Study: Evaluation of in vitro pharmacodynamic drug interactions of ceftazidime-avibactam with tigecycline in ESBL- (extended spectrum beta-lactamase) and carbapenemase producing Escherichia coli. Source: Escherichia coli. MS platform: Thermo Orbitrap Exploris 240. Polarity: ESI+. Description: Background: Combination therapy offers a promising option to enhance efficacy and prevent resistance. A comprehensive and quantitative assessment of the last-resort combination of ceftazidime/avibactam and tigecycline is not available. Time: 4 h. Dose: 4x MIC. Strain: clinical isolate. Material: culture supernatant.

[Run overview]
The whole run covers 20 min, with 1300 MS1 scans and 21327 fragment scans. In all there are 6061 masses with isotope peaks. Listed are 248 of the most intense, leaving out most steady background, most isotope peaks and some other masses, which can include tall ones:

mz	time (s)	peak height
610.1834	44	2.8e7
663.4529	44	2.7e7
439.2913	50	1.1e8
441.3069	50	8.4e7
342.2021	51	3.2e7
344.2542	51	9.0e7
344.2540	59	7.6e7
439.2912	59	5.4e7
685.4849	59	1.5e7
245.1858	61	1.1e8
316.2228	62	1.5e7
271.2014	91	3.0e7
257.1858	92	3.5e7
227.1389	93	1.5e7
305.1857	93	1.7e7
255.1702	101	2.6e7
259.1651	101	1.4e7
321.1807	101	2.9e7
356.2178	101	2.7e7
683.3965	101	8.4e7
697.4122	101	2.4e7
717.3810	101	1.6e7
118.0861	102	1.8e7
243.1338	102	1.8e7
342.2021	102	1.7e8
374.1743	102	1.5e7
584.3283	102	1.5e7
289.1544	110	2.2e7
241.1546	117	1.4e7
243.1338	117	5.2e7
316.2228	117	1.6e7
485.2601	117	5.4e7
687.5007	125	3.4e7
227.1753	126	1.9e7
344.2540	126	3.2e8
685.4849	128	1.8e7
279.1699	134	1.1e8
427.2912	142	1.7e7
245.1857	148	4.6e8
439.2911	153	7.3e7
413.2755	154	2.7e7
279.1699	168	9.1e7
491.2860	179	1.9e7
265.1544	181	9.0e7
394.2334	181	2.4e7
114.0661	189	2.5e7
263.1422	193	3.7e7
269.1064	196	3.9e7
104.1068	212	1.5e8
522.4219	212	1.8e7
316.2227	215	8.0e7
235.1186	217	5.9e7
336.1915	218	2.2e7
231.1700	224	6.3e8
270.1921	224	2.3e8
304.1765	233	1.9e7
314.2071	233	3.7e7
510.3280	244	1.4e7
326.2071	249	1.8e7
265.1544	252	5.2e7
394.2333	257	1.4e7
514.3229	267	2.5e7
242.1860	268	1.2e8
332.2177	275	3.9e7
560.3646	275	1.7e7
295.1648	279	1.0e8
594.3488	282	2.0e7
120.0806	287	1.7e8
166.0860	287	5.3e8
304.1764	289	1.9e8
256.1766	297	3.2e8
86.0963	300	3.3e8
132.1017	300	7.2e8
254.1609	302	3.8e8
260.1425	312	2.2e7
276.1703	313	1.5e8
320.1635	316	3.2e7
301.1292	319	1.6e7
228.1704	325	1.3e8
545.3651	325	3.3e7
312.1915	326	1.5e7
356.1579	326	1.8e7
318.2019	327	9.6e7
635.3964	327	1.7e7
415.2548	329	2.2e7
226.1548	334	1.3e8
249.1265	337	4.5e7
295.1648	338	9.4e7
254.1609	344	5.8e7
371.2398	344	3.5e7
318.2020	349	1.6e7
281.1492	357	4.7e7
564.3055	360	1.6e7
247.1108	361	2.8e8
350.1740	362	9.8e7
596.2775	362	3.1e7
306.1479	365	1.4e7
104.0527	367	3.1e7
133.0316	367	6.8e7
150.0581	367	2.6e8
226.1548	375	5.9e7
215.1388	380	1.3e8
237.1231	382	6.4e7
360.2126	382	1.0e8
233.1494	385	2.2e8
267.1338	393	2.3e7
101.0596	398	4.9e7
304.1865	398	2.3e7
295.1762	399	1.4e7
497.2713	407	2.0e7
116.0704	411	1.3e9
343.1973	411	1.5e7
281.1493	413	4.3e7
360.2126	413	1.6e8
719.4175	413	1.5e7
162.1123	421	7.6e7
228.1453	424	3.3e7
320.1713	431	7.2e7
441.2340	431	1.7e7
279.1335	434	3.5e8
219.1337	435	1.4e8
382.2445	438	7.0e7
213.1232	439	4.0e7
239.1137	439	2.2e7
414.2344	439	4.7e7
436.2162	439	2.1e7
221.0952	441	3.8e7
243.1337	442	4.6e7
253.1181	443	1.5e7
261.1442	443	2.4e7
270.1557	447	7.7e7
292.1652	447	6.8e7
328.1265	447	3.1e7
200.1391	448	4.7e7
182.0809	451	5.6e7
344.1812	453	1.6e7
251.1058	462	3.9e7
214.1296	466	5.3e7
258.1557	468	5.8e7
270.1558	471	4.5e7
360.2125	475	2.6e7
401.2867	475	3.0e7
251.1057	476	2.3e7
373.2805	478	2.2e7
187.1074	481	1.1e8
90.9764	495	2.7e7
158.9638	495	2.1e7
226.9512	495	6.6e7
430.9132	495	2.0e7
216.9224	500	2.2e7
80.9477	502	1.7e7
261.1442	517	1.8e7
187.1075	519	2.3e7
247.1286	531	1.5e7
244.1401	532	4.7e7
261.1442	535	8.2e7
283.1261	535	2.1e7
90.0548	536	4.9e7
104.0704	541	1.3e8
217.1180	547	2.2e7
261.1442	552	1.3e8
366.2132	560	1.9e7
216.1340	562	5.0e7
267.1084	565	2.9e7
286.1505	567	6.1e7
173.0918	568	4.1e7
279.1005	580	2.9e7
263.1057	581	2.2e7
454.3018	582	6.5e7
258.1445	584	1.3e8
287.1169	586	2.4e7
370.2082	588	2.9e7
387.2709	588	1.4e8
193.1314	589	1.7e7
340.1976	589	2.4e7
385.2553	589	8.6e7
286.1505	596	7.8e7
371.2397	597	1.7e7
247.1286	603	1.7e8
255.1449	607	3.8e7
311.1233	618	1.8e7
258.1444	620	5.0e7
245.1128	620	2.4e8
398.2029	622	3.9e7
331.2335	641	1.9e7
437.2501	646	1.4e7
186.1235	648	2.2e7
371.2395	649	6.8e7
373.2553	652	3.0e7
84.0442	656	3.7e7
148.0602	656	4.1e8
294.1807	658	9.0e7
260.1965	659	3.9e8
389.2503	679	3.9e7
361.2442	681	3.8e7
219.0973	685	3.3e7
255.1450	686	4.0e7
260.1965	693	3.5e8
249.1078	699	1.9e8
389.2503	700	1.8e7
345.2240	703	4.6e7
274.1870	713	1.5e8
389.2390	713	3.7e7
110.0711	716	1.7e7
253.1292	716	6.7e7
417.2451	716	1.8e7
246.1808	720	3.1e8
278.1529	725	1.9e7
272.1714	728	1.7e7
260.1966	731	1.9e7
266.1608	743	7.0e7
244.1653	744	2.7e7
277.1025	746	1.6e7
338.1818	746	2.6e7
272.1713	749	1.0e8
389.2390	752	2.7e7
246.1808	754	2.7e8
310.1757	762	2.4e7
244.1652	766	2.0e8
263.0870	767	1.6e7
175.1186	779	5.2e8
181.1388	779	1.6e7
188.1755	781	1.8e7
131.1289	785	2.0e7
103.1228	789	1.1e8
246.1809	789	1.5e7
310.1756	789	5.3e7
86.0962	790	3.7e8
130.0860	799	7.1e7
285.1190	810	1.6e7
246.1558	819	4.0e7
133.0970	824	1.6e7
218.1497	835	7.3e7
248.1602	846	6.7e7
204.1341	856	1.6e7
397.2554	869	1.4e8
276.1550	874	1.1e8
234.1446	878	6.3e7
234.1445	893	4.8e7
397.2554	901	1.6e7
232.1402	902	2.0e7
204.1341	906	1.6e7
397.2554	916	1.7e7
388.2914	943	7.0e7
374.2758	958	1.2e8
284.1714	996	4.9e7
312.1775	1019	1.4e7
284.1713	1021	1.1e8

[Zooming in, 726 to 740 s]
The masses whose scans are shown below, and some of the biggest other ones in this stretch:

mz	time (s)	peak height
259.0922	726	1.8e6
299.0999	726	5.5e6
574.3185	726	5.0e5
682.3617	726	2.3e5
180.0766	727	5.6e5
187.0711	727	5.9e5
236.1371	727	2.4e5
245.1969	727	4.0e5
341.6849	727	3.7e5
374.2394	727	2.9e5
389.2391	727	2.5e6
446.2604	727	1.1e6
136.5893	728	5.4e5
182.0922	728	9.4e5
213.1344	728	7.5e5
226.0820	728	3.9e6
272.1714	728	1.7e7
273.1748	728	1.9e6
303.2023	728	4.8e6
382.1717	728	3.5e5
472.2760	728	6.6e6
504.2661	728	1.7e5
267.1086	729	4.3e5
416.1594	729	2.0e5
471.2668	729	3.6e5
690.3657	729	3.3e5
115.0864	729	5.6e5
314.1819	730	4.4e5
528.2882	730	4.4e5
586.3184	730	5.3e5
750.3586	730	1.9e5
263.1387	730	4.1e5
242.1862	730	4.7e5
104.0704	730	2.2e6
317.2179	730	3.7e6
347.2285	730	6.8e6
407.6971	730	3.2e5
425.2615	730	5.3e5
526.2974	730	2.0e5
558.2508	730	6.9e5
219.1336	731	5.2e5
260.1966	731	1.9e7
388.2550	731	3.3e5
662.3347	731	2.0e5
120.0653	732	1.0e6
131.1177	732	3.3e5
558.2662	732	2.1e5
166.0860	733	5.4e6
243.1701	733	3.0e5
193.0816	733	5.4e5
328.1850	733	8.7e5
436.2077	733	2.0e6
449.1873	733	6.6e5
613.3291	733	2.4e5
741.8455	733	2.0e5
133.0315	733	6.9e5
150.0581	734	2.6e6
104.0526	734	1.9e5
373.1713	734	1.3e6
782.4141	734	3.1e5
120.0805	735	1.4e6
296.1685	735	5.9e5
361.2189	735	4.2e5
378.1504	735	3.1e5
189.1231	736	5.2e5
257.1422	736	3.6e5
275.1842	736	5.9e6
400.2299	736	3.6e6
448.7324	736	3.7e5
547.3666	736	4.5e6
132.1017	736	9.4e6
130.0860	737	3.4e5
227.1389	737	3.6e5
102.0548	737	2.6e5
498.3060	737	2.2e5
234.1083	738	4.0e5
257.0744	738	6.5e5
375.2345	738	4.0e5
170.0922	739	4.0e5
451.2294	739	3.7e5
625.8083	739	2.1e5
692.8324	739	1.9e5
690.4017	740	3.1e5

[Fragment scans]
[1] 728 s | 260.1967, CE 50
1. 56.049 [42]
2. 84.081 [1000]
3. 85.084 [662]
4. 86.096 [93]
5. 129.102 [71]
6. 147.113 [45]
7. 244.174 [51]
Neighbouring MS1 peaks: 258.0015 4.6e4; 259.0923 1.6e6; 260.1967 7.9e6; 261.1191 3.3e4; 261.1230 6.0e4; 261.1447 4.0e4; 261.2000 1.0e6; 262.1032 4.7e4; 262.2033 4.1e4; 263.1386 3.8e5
Tentatively H-Lys-Leu-OH, CC(C)CC(NC(=O)C(N)CCCCN)C(=O)O or a related isomer (C12H25N3O3, [M+H]+). Likely class: Carboxylic acids and derivatives.
Annotated peaks: m/z 147.113 C6H15N2O2+ (C6H11NO lost); m/z 129.102 C6H13N2O+ (C6H13NO2 lost); m/z 86.096 C5H12N+ (C7H14N2O3 lost); m/z 84.081 C5H10N+ (C7H16N2O3 lost); m/z 56.049 C3H6N+

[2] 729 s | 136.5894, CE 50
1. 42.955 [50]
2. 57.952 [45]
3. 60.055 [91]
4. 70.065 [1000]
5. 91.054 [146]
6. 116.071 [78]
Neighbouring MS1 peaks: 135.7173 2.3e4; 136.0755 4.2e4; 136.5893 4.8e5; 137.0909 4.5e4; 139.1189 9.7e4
Not annotated.

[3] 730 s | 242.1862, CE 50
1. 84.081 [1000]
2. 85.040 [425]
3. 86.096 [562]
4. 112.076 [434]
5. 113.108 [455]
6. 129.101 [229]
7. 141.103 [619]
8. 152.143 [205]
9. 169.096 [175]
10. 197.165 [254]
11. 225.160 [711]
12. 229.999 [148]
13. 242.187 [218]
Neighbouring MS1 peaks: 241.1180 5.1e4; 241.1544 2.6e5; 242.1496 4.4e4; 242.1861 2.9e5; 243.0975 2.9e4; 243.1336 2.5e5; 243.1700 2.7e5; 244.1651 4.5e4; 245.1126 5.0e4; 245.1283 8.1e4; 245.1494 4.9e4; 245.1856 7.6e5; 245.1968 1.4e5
Likely formula C12H23N3O2 ([M+H]+, ion C12H24N3O2+).
Chance of each structure for C12H23N3O2 [M+H]+: 0.23 3-(4-aminobutyl)-6-(2-methylpropyl)piperazine-2,5-dione, CC(C)CC1NC(=O)C(CCCCN)NC1=O; 0.04 3-(4-aminobutyl)-6-[(2S)-butan-2-yl]piperazine-2,5-dione, CCC(C)C1NC(=O)C(CCCCN)NC1=O (in silico); 0.73 something else
Annotated peaks: m/z 242.187 C12H24N3O2+ precursor; m/z 225.160 C12H21N2O2+ (NH3 lost); m/z 197.165 C11H21N2O+ (CH3NO lost); m/z 169.096 C8H13N2O2+ (C4H11N lost); m/z 152.143 C10H18N+ (C2H6N2O2 lost); m/z 141.103 C7H13N2O+ (C5H11NO lost); m/z 129.101 C6H13N2O+ (C6H11NO lost); m/z 113.108 C6H13N2+ (C6H11NO2 lost); m/z 112.076 C6H10NO+ (C6H14N2O lost); m/z 86.096 C5H12N+ (C7H12N2O2 lost); m/z 85.040 C3H5N2O+ (C9H19NO lost); m/z 84.081 C5H10N+ (C7H14N2O2 lost)

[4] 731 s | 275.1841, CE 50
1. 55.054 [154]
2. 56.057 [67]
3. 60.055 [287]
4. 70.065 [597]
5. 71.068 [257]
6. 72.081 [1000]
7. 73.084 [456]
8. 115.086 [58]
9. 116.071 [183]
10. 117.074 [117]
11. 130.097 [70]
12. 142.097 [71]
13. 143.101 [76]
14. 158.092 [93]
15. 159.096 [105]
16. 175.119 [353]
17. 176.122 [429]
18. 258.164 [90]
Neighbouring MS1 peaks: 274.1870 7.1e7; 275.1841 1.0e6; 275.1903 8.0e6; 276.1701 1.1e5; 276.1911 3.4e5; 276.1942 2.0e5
Low-mass fragments fit 158.092 C6H12N3O2+, 142.097 C6H12N3O+, 130.097 C5H12N3O+, 115.086 C5H11N2O+, 72.081 C4H10N+, 70.065 C4H8N+, 55.054 C4H7+. Often a marker: 70.065 (proline immonium); isomers are possible. The spectrum may be mixed.

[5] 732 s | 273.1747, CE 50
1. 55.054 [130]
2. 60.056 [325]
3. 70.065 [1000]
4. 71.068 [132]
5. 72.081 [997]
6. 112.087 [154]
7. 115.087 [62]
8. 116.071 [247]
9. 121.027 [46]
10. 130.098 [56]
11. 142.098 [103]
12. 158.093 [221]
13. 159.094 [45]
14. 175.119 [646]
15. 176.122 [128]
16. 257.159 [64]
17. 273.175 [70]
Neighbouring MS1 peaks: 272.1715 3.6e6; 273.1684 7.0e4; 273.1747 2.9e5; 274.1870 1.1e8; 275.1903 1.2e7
Likely formula C11H21N5O3 ([M+H]+, ion C11H22N5O3+). Likely class: Carboxylic acids and derivatives. What was isolated is the M+1 isotope of that ion.

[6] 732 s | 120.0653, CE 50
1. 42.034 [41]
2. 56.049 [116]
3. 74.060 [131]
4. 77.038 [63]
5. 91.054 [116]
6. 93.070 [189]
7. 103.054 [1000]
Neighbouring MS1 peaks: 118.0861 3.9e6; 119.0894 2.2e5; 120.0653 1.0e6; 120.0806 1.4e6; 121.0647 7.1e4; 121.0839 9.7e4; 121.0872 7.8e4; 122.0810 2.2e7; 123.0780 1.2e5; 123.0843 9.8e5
Composition C4H10NO3+; not identified further. The spectrum may be mixed.

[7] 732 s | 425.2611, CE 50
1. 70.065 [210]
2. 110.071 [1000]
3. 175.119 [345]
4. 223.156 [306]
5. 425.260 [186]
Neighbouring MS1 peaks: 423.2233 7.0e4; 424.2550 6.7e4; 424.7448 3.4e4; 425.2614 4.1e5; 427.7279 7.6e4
Likely formula C18H32N8O4 ([M+H]+, ion C18H33N8O4+). Likely class: Polypeptides.
Chance of each structure for C18H32N8O4 [M+H]+: 0.09 histidylisoleucylarginine, CCC(C)C(NC(=O)C(N)Cc1cnc[nH]1)C(=O)NC(CCCN=C(N)N)C(=O)O; 0.04 CC(C)CC(NC(=O)C(N)Cc1cnc[nH]1)C(=O)NC(CCCN=C(N)N)C(=O)O; 0.87 something else
Annotated peaks: m/z 425.260 C18H33N8O4+ precursor; m/z 223.156 C11H19N4O+; m/z 175.119 C6H15N4O2+; m/z 110.071 C5H8N3+; m/z 70.065 C4H8N+

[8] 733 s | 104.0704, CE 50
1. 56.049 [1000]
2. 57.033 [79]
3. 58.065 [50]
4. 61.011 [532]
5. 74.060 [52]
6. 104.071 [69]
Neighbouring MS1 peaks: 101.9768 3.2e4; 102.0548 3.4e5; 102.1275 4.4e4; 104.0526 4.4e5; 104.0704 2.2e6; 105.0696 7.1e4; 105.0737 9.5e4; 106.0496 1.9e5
Likely formula C4H9NO2 ([M+H]+, ion C4H10NO2+).
Chance of each structure for C4H9NO2 [M+H]+: 0.11 (3-aminooxetan-3-yl)methanol, NC1(CO)COC1; 0.89 something else
Annotated peaks: m/z 104.071 C4H10NO2+ precursor; m/z 74.060 C3H8NO+ (CH2O lost); m/z 58.065 C3H8N+ (CH2O2 lost); m/z 57.033 C3H5O+ (CH5NO lost); m/z 56.049 C3H6N+ (CH4O2 lost)

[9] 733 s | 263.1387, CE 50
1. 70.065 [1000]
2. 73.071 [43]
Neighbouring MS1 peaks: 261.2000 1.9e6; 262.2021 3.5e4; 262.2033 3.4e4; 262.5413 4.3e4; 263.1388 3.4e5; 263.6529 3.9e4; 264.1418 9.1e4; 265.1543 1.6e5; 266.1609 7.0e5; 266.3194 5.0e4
Likely formula C14H18N2O3 ([M+H]+, ion C14H19N2O3+).
Annotated peaks: m/z 70.065 C4H8N+ (C10H11NO3 lost)

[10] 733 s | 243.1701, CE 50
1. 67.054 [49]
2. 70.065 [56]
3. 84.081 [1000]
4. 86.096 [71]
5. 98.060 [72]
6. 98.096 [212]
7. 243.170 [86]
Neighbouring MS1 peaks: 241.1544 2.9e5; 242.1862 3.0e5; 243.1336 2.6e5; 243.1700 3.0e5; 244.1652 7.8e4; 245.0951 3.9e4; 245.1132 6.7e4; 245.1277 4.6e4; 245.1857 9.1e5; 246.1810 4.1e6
Composition C12H23N2O3+; not identified further.
Annotated peaks: m/z 243.170 C12H23N2O3+ precursor; m/z 98.096 C6H12N+ (C6H11NO3 lost); m/z 98.060 C5H8NO+ (C7H15NO2 lost); m/z 86.096 C5H12N+ (C7H11NO3 lost); m/z 84.081 C5H10N+ (C7H13NO3 lost); m/z 70.065 C4H8N+ (C8H15NO3 lost); m/z 67.054 C5H7+ (C7H16N2O3 lost)

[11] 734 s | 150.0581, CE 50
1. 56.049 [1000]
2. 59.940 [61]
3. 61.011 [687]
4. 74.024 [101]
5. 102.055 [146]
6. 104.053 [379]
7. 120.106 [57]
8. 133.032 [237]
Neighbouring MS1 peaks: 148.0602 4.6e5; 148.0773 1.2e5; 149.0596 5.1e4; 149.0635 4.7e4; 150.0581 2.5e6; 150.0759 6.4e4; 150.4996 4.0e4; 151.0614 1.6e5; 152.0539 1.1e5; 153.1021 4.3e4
[M+H]+ of Methionine (C5H11NO2S); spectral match. CSCCC(N)C(=O)O.
Annotated peaks: m/z 133.032 C5H9O2S+ (NH3 lost); m/z 104.053 C4H10NS+ (CH2O2 lost); m/z 102.055 C4H8NO2+ (CH4S lost); m/z 61.011 C2H5S+ (C3H7NO2 lost); m/z 56.049 C3H6N+ (C2H6O2S lost)

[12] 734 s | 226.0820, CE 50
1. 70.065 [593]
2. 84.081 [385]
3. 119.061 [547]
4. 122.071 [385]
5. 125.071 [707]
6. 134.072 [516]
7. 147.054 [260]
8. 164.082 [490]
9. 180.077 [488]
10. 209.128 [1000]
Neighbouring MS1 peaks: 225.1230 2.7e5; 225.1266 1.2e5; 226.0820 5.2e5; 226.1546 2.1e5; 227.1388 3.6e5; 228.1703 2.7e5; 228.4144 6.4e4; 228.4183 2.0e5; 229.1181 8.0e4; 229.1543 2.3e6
Likely formula C9H11N3O4 ([M+H]+, ion C9H12N3O4+). Likely class: Carboxylic acids and derivatives.
Chance of each structure for C9H11N3O4 [M+H]+: 0.09 3-[(3S)-3-amino-3-carboxypropyl]pyrazine-2-carboxylic acid, NC(CCc1nccnc1C(=O)O)C(=O)O; 0.03 2-[5-(2-aminoethyl)-1H-imidazol-2-yl]but-2-enedioic acid, NCCc1cnc(C(=CC(=O)O)C(=O)O)[nH]1; 0.88 something else
Annotated peaks: m/z 180.077 C8H10N3O2+ (CH2O2 lost); m/z 164.082 C8H10N3O+ (CH2O3 lost); m/z 147.054 C8H7N2O+ (CH5NO3 lost); m/z 134.072 C7H8N3+ (C2H4O4 lost); m/z 125.071 C6H9N2O+ (C3H3NO3 lost); m/z 122.071 C6H8N3+ (C3H4O4 lost); m/z 119.061 C7H7N2+ (C2H5NO4 lost); m/z 84.081 C5H10N+ (C4H2N2O4 lost); m/z 70.065 C4H8N+ (C5H4N2O4 lost)

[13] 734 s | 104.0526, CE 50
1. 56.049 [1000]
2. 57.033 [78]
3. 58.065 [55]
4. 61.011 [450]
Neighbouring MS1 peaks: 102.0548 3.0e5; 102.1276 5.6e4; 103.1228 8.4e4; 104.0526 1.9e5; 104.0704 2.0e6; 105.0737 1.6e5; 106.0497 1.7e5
Composition C4H10NS+; not identified further. May be an in-source fragment.
Annotated peaks: m/z 61.011 C2H5S+ (C2H5N lost); m/z 58.065 C3H8N+ (CH2S lost); m/z 56.049 C3H6N+ (CH4S lost)

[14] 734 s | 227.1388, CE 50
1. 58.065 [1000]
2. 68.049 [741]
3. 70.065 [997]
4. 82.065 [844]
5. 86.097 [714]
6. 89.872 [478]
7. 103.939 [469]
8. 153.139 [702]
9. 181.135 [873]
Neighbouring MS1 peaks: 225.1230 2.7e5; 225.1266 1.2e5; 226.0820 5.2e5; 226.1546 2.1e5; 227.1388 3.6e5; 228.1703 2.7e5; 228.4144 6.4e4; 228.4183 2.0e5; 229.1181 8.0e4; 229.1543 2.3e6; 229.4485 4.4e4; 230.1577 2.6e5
Likely formula C11H18N2O3 ([M+H]+, ion C11H19N2O3+).
Chance of each structure for C11H18N2O3 [M+H]+: 0.12 cyclo(L-Leu-L-4-Hyp), CC(C)CC1NC(=O)C2CC(O)CN2C1=O; 0.10 CC(C)CC1NC(=O)C2C(O)CCN2C1=O; 0.07 CCC(C)C1NC(=O)C2C(O)CCN2C1=O; 0.04 CCC(C)C1NC(=O)C2CCC(O)N2C1=O; 0.04 Staphyloamide A, CCC(C)C1NC(=O)C2(O)CCCN2C1=O; 0.63 something else
Annotated peaks: m/z 153.139 C9H17N2+ (C2H2O3 lost); m/z 86.097 C5H12N+ (C6H7NO3 lost); m/z 82.065 C5H8N+ (C6H11NO3 lost); m/z 70.065 C4H8N+ (C7H11NO3 lost); m/z 68.049 C4H6N+ (C7H13NO3 lost); m/z 58.065 C3H8N+ (C8H11NO3 lost)

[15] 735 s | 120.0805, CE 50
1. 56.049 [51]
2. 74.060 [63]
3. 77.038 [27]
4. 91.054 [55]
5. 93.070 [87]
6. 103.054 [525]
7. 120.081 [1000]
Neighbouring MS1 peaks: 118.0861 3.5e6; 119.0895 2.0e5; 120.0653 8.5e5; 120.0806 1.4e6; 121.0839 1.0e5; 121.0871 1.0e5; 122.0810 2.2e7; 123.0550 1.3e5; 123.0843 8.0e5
Composition C8H10N+; not identified further. May be an in-source fragment.
Annotated peaks: m/z 120.081 C8H10N+ precursor; m/z 103.054 C8H7+ (NH3 lost); m/z 93.070 C7H9+ (HCN lost); m/z 91.054 C7H7+ (CH3N lost); m/z 77.038 C6H5+ (C2H5N lost); m/z 56.049 C3H6N+ (C5H4 lost)

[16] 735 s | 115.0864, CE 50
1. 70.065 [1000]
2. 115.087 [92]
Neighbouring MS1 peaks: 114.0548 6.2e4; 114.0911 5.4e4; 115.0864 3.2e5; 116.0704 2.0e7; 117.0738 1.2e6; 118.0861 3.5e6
Likely formula C5H10N2O ([M+H]+, ion C5H11N2O+). Likely class: Carboxylic acids and derivatives.
Chance of each structure for C5H10N2O [M+H]+: 0.14 prolinamide, NC(=O)C1CCCN1; 0.03 3-aminopiperidin-2-one, NC1CCCNC1=O; 0.83 something else
Annotated peaks: m/z 115.087 C5H11N2O+ precursor; m/z 70.065 C4H8N+ (CH3NO lost)

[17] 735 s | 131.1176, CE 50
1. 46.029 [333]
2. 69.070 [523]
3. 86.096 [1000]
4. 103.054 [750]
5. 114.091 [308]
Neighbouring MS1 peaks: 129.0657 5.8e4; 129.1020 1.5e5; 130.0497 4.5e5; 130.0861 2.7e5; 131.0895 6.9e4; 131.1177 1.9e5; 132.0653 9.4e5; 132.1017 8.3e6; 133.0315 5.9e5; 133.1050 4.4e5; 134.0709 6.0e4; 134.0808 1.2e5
Likely formula C6H14N2O ([M+H]+, ion C6H15N2O+). Likely class: Carboxylic acids and derivatives.
Chance of each structure for C6H14N2O [M+H]+: 0.06 N-(5-aminopentyl)formamide, NCCCCCNC=O; 0.05 N-(1-aminopentyl)formamide, CCCCC(N)NC=O; 0.89 something else
Annotated peaks: m/z 114.091 C6H12NO+ (NH3 lost); m/z 86.096 C5H12N+ (CH3NO lost); m/z 69.070 C5H9+ (CH6N2O lost); m/z 46.029 CH4NO+ (C5H11N lost)

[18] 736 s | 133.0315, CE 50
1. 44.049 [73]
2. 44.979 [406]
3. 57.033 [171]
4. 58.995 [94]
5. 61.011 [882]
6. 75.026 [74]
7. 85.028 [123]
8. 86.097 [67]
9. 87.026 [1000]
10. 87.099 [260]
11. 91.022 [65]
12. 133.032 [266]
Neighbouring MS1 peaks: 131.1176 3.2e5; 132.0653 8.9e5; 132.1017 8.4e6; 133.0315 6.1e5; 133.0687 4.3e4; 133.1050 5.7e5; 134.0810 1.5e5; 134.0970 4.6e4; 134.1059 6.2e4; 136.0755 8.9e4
Likely formula C5H8O2S ([M+H]+, ion C5H9O2S+). The spectrum may be mixed.
Chance of each structure for C5H8O2S [M+H]+: 0.19 3-methylsulfanyloxolan-2-one, CSC1CCOC1=O; 0.81 something else
Annotated peaks: m/z 133.032 C5H9O2S+ precursor; m/z 91.022 C3H7OS+ (C2H2O lost); m/z 87.026 C4H7S+ (CH2O2 lost); m/z 85.028 C4H5O2+ (CH4S lost); m/z 75.026 C3H7S+ (C2H2O2 lost); m/z 61.011 C2H5S+ (C3H4O2 lost); m/z 58.995 C2H3S+ (C3H6O2 lost); m/z 57.033 C3H5O+ (C2H4OS lost); m/z 44.979 CHS+ (C4H8O2 lost)

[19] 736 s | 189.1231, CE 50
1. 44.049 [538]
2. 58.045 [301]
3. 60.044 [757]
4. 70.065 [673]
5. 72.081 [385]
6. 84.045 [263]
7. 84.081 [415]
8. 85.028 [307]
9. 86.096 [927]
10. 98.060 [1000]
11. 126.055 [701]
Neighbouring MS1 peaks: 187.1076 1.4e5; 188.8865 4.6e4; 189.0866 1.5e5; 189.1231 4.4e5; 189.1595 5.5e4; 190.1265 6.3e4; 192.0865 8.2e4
Composition C8H17N2O3+; not identified further. Likely class: Carboxylic acids and derivatives. May be an in-source fragment.
Annotated peaks: m/z 126.055 C6H8NO2+; m/z 98.060 C5H8NO+ (C3H9NO2 lost); m/z 86.096 C5H12N+ (C3H5NO3 lost); m/z 85.028 C4H5O2+ (C4H12N2O lost); m/z 84.081 C5H10N+ (C3H7NO3 lost); m/z 84.045 C4H6NO+ (C4H11NO2 lost); m/z 72.081 C4H10N+ (C4H7NO3 lost); m/z 70.065 C4H8N+ (C4H9NO3 lost); m/z 60.044 C2H6NO+ (C6H11NO2 lost); m/z 44.049 C2H6N+ (C6H11NO3 lost)

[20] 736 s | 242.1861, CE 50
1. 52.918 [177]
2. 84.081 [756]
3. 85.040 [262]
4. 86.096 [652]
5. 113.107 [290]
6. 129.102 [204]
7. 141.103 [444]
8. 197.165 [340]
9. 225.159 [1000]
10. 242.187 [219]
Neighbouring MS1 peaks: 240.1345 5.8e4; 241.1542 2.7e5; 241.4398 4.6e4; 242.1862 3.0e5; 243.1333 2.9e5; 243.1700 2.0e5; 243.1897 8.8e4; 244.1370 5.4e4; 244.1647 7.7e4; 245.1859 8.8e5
Likely formula C12H23N3O2 ([M+H]+, ion C12H24N3O2+).
Chance of each structure for C12H23N3O2 [M+H]+: 0.23 3-(4-aminobutyl)-6-(2-methylpropyl)piperazine-2,5-dione, CC(C)CC1NC(=O)C(CCCCN)NC1=O; 0.04 3-(4-aminobutyl)-6-[(2S)-butan-2-yl]piperazine-2,5-dione, CCC(C)C1NC(=O)C(CCCCN)NC1=O (in silico); 0.73 something else
Annotated peaks: m/z 242.187 C12H24N3O2+ precursor; m/z 225.159 C12H21N2O2+ (NH3 lost); m/z 197.165 C11H21N2O+ (CH3NO lost); m/z 141.103 C7H13N2O+ (C5H11NO lost); m/z 129.102 C6H13N2O+ (C6H11NO lost); m/z 113.107 C6H13N2+ (C6H11NO2 lost); m/z 86.096 C5H12N+ (C7H12N2O2 lost); m/z 85.040 C3H5N2O+ (C9H19NO lost); m/z 84.081 C5H10N+ (C7H14N2O2 lost)

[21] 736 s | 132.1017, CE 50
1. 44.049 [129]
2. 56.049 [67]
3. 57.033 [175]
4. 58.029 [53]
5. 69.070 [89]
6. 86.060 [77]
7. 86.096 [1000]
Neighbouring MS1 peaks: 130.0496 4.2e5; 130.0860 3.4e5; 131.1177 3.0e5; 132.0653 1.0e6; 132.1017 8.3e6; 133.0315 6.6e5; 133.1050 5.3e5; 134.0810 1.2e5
C6H13NO2, [M+H]+: Leucine or an isomer (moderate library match). CC(C)CC(N)C(=O)O Ambiguous: Norleucine (CCCCC(N)C(=O)O) fits too. Compound class: Organic acids and derivatives / Carboxylic acids and derivatives.
Annotated peaks: m/z 86.096 C5H12N+ (CH2O2 lost); m/z 69.070 C5H9+ (CH5NO2 lost); m/z 44.049 C2H6N+ (C4H8O2 lost)

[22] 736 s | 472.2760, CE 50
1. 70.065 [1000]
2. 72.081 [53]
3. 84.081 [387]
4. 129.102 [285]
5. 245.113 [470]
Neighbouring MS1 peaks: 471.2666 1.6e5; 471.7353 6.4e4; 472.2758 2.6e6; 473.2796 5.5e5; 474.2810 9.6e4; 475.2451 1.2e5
Composition C21H38N5O7+; not identified further.
Annotated peaks: m/z 245.113 C10H17N2O5+; m/z 129.102 C6H13N2O+; m/z 84.081 C5H10N+; m/z 72.081 C4H10N+; m/z 70.065 C4H8N+

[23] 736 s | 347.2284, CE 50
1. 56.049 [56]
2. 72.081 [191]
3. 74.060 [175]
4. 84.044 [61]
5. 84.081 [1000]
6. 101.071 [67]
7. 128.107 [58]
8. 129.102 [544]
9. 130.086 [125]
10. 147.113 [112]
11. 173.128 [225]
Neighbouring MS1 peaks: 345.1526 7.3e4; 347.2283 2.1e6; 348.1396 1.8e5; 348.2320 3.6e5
Likely formula C15H30N4O5 ([M+H]+, ion C15H31N4O5+). Likely class: Polypeptides.
Chance of each structure for C15H30N4O5 [M+H]+: 0.49 threonylvalyllysine, CC(C)C(NC(=O)C(N)C(C)O)C(=O)NC(CCCCN)C(=O)O; 0.51 something else
Annotated peaks: m/z 173.128 C8H17N2O2+ (C7H14N2O3 lost); m/z 147.113 C6H15N2O2+; m/z 130.086 C6H12NO2+; m/z 129.102 C6H13N2O+; m/z 128.107 C7H14NO+; m/z 101.071 C4H9N2O+; m/z 84.081 C5H10N+; m/z 84.044 C4H6NO+; m/z 74.060 C3H8NO+; m/z 72.081 C4H10N+; m/z 56.049 C3H6N+

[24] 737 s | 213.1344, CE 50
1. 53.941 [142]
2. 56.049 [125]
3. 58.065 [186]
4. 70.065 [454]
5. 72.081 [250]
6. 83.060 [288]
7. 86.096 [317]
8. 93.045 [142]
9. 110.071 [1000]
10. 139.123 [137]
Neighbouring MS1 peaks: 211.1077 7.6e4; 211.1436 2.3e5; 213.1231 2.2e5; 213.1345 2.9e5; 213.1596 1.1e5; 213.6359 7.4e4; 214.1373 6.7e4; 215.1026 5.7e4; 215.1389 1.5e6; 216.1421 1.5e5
Likely formula C9H16N4O2 ([M+H]+, ion C9H17N4O2+). Likely class: Carboxylic acids and derivatives.
Chance of each structure for C9H16N4O2 [M+H]+: 0.13 3-aminopropyl (2S)-2-amino-3-(1H-imidazol-5-yl)propanoate, NCCCOC(=O)C(N)Cc1cnc[nH]1; 0.06 NC(Cc1cnc[nH]1)C(=O)NCCCO (in silico); 0.81 something else
Annotated peaks: m/z 139.123 C8H15N2+ (CH2N2O2 lost); m/z 110.071 C5H8N3+ (C4H9NO2 lost); m/z 93.045 C5H5N2+ (C4H12N2O2 lost); m/z 86.096 C5H12N+ (C4H5N3O2 lost); m/z 83.060 C4H7N2+ (C5H10N2O2 lost); m/z 72.081 C4H10N+ (C5H7N3O2 lost); m/z 70.065 C4H8N+ (C5H9N3O2 lost); m/z 58.065 C3H8N+ (C6H9N3O2 lost); m/z 56.049 C3H6N+ (C6H11N3O2 lost)

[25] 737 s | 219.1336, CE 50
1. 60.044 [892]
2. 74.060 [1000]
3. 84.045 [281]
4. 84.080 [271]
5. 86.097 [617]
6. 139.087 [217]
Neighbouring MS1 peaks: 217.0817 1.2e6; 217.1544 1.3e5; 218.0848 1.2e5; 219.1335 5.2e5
Composition C9H19N2O4+; not identified further. Likely class: Carboxylic acids and derivatives.
Annotated peaks: m/z 139.087 C7H11N2O+; m/z 86.097 C5H12N+ (C4H7NO4 lost); m/z 84.080 C5H10N+ (C4H9NO4 lost); m/z 84.045 C4H6NO+ (C5H13NO3 lost); m/z 74.060 C3H8NO+ (C6H11NO3 lost); m/z 60.044 C2H6NO+ (C7H13NO3 lost)

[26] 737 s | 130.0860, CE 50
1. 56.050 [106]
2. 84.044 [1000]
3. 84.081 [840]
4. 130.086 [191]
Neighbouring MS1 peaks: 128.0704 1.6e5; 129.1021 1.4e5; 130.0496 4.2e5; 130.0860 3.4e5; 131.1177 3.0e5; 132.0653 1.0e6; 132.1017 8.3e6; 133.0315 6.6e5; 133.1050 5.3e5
Composition C6H12NO2+; not identified further. May be an in-source fragment.
Annotated peaks: m/z 130.086 C6H12NO2+ precursor; m/z 84.081 C5H10N+ (CH2O2 lost); m/z 84.044 C4H6NO+ (C2H6O lost); m/z 56.050 C3H6N+ (C3H6O2 lost)

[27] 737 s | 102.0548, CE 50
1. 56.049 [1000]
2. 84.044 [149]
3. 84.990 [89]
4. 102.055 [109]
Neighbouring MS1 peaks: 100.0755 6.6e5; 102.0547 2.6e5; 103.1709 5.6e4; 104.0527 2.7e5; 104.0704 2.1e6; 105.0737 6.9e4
Composition C4H8NO2+; not identified further. May be an in-source fragment.
Annotated peaks: m/z 102.055 C4H8NO2+ precursor; m/z 84.044 C4H6NO+ (H2O lost); m/z 56.049 C3H6N+ (CH2O2 lost)

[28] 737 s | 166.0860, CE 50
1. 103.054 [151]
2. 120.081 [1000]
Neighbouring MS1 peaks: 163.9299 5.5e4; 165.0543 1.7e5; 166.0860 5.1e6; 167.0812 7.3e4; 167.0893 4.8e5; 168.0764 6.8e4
Neutral formula C9H11NO2 ([M+H]+); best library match Phenylalanine, SMILES C(N)(Cc1ccccc1)C(=O)O. Class: Carboxylic acids and derivatives.
Annotated peaks: m/z 120.081 C8H10N+ (CH2O2 lost); m/z 103.054 C8H7+ (CH5NO2 lost)

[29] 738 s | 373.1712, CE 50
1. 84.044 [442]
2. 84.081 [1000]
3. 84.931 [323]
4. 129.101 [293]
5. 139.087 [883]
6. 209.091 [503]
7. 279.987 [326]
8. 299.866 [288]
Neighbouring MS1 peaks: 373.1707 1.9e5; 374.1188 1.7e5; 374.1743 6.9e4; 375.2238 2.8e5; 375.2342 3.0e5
Ion formula probably C15H25N4O7+.
Annotated peaks: m/z 209.091 C10H13N2O3+ (C5H12N2O4 lost); m/z 139.087 C7H11N2O+; m/z 129.101 C6H13N2O+; m/z 84.081 C5H10N+; m/z 84.044 C4H6NO+

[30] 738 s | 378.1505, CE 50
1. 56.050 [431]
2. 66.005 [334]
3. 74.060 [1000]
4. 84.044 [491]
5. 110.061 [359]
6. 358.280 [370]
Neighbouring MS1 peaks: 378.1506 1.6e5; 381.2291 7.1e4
Likely formula C14H23N3O9 ([M+H]+, ion C14H24N3O9+). This scan alone may not settle the call.
Chance of each structure for C14H23N3O9 [M+H]+: 0.13 Thr-Glu-Glu, CC(O)C(N)C(=O)NC(CCC(=O)O)C(=O)NC(CCC(=O)O)C(=O)O; 0.04 Glu-Thr-Glu, CC(O)C(NC(=O)C(N)CCC(=O)O)C(=O)NC(CCC(=O)O)C(=O)O; 0.83 something else
Annotated peaks: m/z 110.061 C6H8NO+; m/z 84.044 C4H6NO+; m/z 74.060 C3H8NO+; m/z 56.050 C3H6N+

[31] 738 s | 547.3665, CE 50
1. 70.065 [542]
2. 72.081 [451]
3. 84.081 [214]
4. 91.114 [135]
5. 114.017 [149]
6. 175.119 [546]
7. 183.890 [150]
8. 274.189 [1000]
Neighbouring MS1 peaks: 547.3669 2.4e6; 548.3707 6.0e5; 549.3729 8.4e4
Ion formula probably C22H47N10O6+. Likely class: Carboxylic acids and derivatives.
Annotated peaks: m/z 175.119 C6H15N4O2+; m/z 84.081 C5H10N+; m/z 72.081 C4H10N+; m/z 70.065 C4H8N+

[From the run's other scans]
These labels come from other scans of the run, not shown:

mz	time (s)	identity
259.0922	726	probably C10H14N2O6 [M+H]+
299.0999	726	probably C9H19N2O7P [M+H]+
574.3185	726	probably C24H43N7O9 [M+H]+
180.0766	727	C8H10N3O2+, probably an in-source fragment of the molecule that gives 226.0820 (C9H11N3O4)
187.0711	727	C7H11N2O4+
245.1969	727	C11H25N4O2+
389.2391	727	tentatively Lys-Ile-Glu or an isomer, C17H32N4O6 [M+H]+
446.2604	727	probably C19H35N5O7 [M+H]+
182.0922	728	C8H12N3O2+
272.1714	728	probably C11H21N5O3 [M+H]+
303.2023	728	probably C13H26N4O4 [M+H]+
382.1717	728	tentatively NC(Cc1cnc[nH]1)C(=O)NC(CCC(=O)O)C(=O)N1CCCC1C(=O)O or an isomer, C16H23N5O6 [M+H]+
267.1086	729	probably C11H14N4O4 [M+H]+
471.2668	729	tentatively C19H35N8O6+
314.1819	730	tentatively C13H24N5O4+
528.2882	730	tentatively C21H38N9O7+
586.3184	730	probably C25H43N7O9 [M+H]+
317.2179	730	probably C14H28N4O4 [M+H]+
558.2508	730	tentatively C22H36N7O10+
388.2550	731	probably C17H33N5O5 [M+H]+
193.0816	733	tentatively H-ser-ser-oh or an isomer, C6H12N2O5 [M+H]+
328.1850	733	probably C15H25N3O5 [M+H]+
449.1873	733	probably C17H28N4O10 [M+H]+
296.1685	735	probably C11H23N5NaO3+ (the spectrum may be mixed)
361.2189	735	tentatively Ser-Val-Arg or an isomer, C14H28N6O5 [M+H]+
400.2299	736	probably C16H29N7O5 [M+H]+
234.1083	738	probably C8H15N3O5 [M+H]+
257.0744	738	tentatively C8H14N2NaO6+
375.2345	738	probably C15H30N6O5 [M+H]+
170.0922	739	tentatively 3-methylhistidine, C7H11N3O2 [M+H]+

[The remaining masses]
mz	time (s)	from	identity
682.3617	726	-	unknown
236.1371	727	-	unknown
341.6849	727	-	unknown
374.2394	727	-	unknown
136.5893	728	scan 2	unknown
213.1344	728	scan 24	probably C9H16N4O2 [M+H]+
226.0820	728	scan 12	probably C9H11N3O4 [M+H]+
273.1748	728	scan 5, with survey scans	probably an isotope peak of 272.1714
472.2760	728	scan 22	C21H38N5O7+
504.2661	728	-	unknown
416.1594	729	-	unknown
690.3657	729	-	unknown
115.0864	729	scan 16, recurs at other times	probably C5H10N2O [M+H]+ (perhaps background, or a peak's tail)
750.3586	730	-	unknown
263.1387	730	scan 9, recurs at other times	probably C14H18N2O3 [M+H]+ (perhaps background, or a peak's tail)
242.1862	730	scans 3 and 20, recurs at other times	probably C12H23N3O2 [M+H]+ (perhaps background, or a peak's tail)
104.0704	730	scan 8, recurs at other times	probably C4H9NO2 [M+H]+ (perhaps background, or a peak's tail)
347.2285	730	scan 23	probably C15H30N4O5 [M+H]+
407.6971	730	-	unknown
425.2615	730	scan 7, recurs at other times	probably C18H32N8O4 [M+H]+ (perhaps background, or a peak's tail)
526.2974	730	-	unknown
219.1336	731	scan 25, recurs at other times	C9H19N2O4+ (perhaps background, or a peak's tail)
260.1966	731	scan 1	tentatively H-Lys-Leu-OH or an isomer, C12H25N3O3 [M+H]+
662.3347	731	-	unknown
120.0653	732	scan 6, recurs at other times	probably C4H10NO3+ (the spectrum may be mixed) (perhaps background, or a peak's tail)
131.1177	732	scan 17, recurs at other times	probably C6H14N2O [M+H]+ (perhaps background, or a peak's tail)
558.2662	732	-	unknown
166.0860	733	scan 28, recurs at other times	putatively Phenylalanine, C9H11NO2 [M+H]+ (perhaps background, or a peak's tail)
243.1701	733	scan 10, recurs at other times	C12H23N2O3+ (perhaps background, or a peak's tail)
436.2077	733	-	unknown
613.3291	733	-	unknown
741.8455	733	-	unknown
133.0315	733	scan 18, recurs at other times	probably C5H8O2S [M+H]+ (the spectrum may be mixed) (perhaps background, or a peak's tail)
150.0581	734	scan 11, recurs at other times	putatively Methionine, C5H11NO2S [M+H]+ (perhaps background, or a peak's tail)
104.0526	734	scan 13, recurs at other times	C4H10NS+ (perhaps background, or a peak's tail)
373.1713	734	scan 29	tentatively C15H25N4O7+
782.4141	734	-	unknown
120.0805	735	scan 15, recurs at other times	C8H10N+ (perhaps background, or a peak's tail)
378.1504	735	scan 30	probably C14H23N3O9 [M+H]+
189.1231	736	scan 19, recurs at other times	C8H17N2O3+ (perhaps background, or a peak's tail)
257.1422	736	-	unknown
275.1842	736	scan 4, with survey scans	probably an isotope peak of 274.1869
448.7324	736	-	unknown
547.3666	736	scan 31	tentatively C22H47N10O6+
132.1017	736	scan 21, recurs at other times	tentatively Leucine or an isomer, C6H13NO2 [M+H]+ (perhaps background, or a peak's tail)
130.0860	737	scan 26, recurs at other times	C6H12NO2+ (perhaps background, or a peak's tail)
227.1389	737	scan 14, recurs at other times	probably C11H18N2O3 [M+H]+ (perhaps background, or a peak's tail)
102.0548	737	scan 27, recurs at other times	C4H8NO2+ (perhaps background, or a peak's tail)
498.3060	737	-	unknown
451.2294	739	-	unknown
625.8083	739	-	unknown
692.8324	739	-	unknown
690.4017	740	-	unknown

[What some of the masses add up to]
- At 728 s, 2 masses probably come from one molecule, C9H11N3O4: 226.0820 [M+H]+ and 180.0766 fragment.